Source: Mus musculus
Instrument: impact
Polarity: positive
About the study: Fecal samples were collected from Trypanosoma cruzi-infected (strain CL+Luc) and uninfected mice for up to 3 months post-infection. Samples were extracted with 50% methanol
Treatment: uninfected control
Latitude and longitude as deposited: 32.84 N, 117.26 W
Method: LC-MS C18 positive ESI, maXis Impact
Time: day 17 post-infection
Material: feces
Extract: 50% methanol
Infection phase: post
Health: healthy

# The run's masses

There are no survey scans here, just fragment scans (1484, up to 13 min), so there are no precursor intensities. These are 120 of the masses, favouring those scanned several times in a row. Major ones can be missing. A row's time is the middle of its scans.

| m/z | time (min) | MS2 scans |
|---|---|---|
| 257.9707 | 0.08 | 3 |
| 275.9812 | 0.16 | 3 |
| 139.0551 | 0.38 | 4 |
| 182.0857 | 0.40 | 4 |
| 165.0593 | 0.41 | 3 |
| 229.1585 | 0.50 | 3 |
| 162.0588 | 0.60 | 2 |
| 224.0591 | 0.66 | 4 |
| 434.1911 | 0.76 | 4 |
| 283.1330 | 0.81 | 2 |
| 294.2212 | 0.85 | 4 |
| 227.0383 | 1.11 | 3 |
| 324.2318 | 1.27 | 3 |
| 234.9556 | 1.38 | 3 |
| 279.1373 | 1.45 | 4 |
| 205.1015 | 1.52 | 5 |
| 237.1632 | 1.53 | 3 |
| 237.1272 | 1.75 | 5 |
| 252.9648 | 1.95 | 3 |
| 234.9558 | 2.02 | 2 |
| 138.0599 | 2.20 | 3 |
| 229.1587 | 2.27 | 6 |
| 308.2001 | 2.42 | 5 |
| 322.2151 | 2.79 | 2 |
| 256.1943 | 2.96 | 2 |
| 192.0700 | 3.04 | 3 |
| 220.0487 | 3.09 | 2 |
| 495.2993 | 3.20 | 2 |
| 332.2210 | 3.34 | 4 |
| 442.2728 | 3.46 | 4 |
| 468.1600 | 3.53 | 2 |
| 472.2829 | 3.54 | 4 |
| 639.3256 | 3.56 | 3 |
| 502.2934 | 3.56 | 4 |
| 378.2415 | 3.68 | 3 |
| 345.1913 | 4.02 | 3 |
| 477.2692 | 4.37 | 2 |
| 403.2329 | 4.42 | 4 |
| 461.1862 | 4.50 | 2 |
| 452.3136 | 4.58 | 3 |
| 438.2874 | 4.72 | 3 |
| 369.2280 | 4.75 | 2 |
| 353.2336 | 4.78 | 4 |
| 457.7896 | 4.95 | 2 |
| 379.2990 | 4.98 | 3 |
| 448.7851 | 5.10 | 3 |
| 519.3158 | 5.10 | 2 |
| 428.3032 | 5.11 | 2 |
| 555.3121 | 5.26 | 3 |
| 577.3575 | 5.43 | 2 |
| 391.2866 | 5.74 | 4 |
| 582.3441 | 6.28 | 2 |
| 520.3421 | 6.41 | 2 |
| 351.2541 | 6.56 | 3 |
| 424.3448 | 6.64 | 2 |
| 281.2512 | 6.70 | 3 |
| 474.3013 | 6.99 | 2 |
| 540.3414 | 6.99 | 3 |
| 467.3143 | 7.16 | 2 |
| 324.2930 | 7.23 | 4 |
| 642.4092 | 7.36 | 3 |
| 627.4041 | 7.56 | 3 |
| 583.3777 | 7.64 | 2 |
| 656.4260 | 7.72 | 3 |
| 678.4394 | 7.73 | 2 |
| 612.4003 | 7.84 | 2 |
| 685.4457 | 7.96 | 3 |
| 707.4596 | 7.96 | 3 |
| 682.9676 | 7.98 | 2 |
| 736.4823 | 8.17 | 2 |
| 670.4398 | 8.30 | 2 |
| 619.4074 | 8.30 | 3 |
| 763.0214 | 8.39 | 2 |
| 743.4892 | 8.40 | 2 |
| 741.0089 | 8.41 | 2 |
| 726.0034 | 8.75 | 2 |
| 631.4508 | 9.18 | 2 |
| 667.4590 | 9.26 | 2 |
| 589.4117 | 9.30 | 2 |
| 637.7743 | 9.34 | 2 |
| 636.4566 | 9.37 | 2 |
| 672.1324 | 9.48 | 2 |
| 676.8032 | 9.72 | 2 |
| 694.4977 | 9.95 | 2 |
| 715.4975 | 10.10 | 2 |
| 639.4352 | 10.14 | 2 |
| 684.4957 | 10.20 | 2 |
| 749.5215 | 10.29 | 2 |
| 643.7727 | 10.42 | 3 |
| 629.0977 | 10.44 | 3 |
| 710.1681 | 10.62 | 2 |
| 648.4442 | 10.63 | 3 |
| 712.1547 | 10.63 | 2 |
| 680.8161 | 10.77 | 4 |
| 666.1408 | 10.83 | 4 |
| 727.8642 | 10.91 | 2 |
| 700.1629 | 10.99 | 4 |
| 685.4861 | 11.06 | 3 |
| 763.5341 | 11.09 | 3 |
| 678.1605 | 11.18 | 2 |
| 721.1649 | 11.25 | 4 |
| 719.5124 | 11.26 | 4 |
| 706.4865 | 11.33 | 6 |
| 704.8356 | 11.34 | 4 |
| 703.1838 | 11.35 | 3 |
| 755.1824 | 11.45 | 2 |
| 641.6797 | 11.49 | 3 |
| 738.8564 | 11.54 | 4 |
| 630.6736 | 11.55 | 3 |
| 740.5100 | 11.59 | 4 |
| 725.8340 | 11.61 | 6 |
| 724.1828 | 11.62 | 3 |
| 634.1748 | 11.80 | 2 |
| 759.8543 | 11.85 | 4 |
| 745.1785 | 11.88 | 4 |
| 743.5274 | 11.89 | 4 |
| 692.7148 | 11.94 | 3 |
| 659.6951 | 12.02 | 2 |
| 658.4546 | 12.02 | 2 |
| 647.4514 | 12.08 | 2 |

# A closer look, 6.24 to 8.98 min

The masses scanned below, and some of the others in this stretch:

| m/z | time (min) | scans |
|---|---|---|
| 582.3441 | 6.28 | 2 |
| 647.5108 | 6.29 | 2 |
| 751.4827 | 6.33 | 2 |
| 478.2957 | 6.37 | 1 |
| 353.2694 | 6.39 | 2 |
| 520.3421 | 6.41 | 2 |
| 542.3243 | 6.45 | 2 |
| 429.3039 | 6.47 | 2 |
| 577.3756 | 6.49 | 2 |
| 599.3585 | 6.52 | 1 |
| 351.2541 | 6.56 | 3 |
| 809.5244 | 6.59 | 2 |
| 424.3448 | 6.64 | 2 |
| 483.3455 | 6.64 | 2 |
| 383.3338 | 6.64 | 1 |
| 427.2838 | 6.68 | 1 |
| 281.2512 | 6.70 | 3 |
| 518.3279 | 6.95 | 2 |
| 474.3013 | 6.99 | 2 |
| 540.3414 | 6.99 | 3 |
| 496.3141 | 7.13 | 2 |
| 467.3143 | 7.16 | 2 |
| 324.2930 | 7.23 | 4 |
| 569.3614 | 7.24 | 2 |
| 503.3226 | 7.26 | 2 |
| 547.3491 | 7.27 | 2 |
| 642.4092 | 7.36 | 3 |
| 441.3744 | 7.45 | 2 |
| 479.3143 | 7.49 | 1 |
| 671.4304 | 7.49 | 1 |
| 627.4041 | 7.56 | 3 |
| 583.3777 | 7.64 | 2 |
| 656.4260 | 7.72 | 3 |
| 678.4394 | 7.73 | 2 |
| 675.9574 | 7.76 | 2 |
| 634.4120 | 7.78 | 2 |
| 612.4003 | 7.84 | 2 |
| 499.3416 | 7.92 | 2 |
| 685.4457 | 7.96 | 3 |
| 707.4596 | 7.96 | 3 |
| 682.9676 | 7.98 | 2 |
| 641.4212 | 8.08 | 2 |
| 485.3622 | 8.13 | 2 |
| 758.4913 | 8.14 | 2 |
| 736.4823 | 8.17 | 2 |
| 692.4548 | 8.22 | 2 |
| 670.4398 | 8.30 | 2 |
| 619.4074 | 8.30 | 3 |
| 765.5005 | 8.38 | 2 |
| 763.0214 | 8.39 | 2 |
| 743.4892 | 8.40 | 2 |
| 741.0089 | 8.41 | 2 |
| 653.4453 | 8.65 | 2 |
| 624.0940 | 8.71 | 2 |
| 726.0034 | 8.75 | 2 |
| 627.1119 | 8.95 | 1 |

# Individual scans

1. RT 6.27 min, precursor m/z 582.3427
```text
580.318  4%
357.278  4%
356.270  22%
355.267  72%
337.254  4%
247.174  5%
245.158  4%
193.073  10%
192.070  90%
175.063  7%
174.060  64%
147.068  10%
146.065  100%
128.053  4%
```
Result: The ion is C34H48NO7+. A better scan would help confirm this.

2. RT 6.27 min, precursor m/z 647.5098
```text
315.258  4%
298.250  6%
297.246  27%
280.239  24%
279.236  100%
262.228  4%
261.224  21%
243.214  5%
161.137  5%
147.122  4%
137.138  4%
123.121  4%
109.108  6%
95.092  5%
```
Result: Tentative composition C36H71O9+.
Fragment ions: m/z 243.214 C18H27+; m/z 261.224 C18H29O+; m/z 279.236 C18H31O2+; m/z 297.246 C18H33O3+

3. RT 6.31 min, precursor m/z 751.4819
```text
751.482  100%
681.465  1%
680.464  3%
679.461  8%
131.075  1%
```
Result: Tentative composition C36H72NaO14+. This ion alone may not settle the call.

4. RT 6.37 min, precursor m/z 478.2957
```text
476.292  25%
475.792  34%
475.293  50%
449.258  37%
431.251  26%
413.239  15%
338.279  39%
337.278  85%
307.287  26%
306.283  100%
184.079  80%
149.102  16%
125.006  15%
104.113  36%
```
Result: The ion is C23H45NO7P+. A better scan would help confirm this.

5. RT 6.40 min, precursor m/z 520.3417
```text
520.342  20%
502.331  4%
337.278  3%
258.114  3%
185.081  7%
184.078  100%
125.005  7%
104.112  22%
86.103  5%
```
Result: C26H50NO7P, seen as [M+H]+: LPC 18:2.
Fragment ions: m/z 184.078 C12H10NO+; m/z 502.331 C26H49NO6P+ (loss of H2O); m/z 520.342 C26H51NO7P+ (precursor)

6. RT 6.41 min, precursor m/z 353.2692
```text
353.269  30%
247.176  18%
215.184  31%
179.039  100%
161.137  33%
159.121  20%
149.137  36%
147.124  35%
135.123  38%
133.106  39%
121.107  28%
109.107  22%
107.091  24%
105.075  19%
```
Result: Tentative composition C21H37O4+. A better scan would help confirm this. Some main peaks are unassigned, so the spectrum may be mixed.

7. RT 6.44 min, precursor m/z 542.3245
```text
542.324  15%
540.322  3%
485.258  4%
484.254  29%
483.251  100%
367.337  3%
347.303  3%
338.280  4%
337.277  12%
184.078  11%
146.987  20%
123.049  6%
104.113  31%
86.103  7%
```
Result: Elutes with scan 5, and together they fit one molecule, C26H50NO7P, as [M+H]+ there and [M+Na]+ here. The ion is then C26H50NNaO7P+.
Fragment ions: m/z 184.078 C12H10NO+; m/z 337.277 C21H37O3+; m/z 483.251 C23H41NaO7P+ (loss of C3H9N); m/z 542.324 C26H50NNaO7P+ (precursor)

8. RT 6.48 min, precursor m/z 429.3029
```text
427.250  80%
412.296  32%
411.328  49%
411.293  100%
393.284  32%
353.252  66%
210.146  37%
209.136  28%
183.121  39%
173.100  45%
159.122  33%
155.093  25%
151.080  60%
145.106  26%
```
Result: Tentative composition C27H41O4+. Some main peaks are unassigned, so the spectrum may be mixed.

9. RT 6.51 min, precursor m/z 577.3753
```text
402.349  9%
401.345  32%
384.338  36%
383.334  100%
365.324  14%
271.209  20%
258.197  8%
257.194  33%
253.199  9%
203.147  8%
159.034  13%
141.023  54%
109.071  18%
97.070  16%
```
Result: C33H53O8+; most likely C33H52O8 as [M+H]+. No structure assigned. Likely class: Steroids and steroid derivatives.
Fragment ions: m/z 253.199 C19H25+; m/z 257.194 C18H25O+; m/z 271.209 C19H27O+; m/z 365.324 C27H41+; m/z 383.334 C27H43O+; m/z 401.345 C27H45O2+

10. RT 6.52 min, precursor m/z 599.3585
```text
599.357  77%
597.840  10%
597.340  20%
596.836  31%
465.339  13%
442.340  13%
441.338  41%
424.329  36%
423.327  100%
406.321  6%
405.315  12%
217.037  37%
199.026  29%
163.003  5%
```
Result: Appears at about the same time as scan 9, and the two masses fit one molecule, C33H52O8, as [M+H]+ there and [M+Na]+ here. So this ion is probably C33H52NaO8+.
Fragment ions: m/z 199.026 C8H7O6+; m/z 217.037 C8H9O7+; m/z 423.327 C27H44NaO2+; m/z 599.357 C33H52NaO8+ (precursor)

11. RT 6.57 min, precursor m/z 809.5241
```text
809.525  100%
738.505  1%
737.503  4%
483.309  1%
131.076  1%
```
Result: Tentative composition C39H78NaO15+. This ion alone may not settle the call.

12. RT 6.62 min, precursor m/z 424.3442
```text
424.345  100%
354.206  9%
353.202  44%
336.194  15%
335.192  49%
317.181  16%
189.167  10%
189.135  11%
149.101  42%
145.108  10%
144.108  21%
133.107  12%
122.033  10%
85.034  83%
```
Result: Tentative composition C25H46NO4+. Some main peaks are unassigned, so the spectrum may be mixed.

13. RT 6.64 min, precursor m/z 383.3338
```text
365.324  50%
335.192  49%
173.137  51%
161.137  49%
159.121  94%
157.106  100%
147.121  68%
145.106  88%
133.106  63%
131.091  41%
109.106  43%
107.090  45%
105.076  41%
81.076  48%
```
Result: The ion is C27H43O+. Some main peaks are unassigned, so the spectrum may be mixed.

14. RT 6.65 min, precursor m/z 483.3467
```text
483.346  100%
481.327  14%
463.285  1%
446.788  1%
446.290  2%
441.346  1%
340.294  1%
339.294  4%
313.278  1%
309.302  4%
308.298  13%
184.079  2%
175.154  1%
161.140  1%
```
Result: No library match. No formula scored well. Fragments with one fitting formula: 161.140 C6H17N4O+.

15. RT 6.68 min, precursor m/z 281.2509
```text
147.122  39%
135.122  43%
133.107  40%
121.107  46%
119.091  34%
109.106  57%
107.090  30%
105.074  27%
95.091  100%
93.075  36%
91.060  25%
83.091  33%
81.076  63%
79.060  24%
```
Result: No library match. No formula scored well.

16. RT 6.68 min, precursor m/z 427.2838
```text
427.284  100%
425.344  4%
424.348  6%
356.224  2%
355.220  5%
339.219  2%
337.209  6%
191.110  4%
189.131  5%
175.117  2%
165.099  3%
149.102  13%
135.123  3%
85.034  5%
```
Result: Tentative composition C25H40NaO4+. This ion alone may not settle the call.

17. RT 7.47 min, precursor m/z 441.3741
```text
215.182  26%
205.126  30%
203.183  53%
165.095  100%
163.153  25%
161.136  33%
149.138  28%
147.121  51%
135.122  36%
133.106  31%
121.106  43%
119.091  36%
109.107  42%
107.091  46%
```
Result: The ion is C30H49O2+. A better scan would help confirm this. Some main peaks are unassigned, so the spectrum may be mixed.

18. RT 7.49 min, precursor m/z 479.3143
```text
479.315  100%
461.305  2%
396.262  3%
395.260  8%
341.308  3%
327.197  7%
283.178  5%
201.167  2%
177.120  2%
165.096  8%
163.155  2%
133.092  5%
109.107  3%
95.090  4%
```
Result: C29H44NaO4+; most likely C29H44O4 as [M+Na]+. No structure assigned.

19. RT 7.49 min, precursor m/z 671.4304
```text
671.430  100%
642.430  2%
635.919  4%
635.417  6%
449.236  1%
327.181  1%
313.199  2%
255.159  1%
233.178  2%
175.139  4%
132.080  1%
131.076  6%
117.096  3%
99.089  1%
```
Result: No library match. No formula scored well.

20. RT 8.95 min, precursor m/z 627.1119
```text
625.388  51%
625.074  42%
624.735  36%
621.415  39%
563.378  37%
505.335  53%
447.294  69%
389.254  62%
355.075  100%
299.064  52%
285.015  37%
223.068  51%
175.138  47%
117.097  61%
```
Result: Reads as siloxane background ion.

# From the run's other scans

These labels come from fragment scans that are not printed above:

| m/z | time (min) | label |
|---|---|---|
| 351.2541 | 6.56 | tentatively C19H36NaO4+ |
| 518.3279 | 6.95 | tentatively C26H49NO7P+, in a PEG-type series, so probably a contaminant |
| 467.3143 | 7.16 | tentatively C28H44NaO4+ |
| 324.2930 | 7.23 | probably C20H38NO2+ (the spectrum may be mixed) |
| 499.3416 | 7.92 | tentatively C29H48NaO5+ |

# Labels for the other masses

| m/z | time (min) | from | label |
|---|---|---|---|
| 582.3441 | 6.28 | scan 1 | probably C34H48NO7+ |
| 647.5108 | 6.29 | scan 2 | tentatively C36H71O9+ |
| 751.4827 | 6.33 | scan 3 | tentatively C36H72NaO14+ |
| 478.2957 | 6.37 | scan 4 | probably C23H45NO7P+ |
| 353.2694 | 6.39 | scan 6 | tentatively C21H37O4+ (the spectrum may be mixed) |
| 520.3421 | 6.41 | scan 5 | putatively LPC 18:2, C26H50NO7P [M+H]+ |
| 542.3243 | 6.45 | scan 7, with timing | probably [M+Na]+ of the molecule that gives 520.3421 (putatively LPC 18:2) |
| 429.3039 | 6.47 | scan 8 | tentatively C27H41O4+ (the spectrum may be mixed) |
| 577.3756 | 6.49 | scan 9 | probably C33H52O8 [M+H]+ |
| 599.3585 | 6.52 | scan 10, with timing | probably [M+Na]+ of the molecule that gives 577.3756 (C33H52O8) |
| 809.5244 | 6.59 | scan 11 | tentatively C39H78NaO15+ |
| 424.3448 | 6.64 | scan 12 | tentatively C25H46NO4+ (the spectrum may be mixed) |
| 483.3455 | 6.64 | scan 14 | no label |
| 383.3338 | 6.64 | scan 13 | probably C27H43O+ (the spectrum may be mixed) |
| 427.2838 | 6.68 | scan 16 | tentatively C25H40NaO4+ |
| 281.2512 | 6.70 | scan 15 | no label |
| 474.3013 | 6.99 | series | likely an ethoxylated polymer, one of a series 44.026 Da apart in neutral mass |
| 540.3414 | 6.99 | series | likely an ethoxylated polymer, one of a series 44.026 Da apart in neutral mass |
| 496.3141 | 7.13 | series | likely an ethoxylated polymer, one of a series 44.026 Da apart in neutral mass |
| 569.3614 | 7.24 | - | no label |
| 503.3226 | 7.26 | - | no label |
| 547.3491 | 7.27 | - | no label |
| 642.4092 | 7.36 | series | likely an ethoxylated polymer, one of a series 44.026 Da apart in neutral mass |
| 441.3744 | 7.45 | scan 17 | probably C30H49O2+ (the spectrum may be mixed) |
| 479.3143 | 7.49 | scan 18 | probably C29H44O4 [M+Na]+ |
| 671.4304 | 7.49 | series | likely an ethoxylated polymer, one of a series 44.026 Da apart in neutral mass |
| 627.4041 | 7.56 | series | likely an ethoxylated polymer, one of a series 44.026 Da apart in neutral mass |
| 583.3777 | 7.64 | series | likely an ethoxylated polymer, one of a series 44.026 Da apart in neutral mass |
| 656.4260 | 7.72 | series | likely an ethoxylated polymer, one of a series 44.026 Da apart in neutral mass |
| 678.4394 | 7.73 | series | likely an ethoxylated polymer, one of a series 44.026 Da apart in neutral mass |
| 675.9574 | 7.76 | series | likely an ethoxylated polymer, one of a series 44.026 Da apart in neutral mass |
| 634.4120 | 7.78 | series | likely an ethoxylated polymer, one of a series 44.026 Da apart in neutral mass |
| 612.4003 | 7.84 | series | likely an ethoxylated polymer, one of a series 44.026 Da apart in neutral mass |
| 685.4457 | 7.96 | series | likely an ethoxylated polymer, one of a series 44.026 Da apart in neutral mass |
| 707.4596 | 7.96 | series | likely an ethoxylated polymer, one of a series 44.026 Da apart in neutral mass |
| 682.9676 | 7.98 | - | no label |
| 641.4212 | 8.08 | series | likely an ethoxylated polymer, one of a series 44.026 Da apart in neutral mass |
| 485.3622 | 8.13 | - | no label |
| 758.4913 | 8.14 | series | likely an ethoxylated polymer, one of a series 44.026 Da apart in neutral mass |
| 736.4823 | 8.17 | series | likely an ethoxylated polymer, one of a series 44.026 Da apart in neutral mass |
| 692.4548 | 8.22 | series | likely an ethoxylated polymer, one of a series 44.026 Da apart in neutral mass |
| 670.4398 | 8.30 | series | likely an ethoxylated polymer, one of a series 44.026 Da apart in neutral mass |
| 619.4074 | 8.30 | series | likely an ethoxylated polymer, one of a series 44.026 Da apart in neutral mass |
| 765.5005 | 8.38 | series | likely an ethoxylated polymer, one of a series 44.026 Da apart in neutral mass |
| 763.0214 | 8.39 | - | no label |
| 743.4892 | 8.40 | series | likely an ethoxylated polymer, one of a series 44.026 Da apart in neutral mass |
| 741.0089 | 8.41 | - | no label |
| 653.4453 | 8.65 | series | likely an ethoxylated polymer, one of a series 44.026 Da apart in neutral mass |
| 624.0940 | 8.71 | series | likely an ethoxylated polymer, one of a series 44.026 Da apart in neutral mass |
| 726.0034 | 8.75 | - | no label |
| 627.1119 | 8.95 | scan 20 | probably a siloxane background ion |

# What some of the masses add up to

- At 6.41 min, 2 masses probably come from one molecule, putatively LPC 18:2 (C26H50NO7P): 520.3421 [M+H]+ and 542.3243 [M+Na]+.
- At 6.49 min, 2 masses probably come from one molecule, C33H52O8: 577.3756 [M+H]+ and 599.3585 [M+Na]+.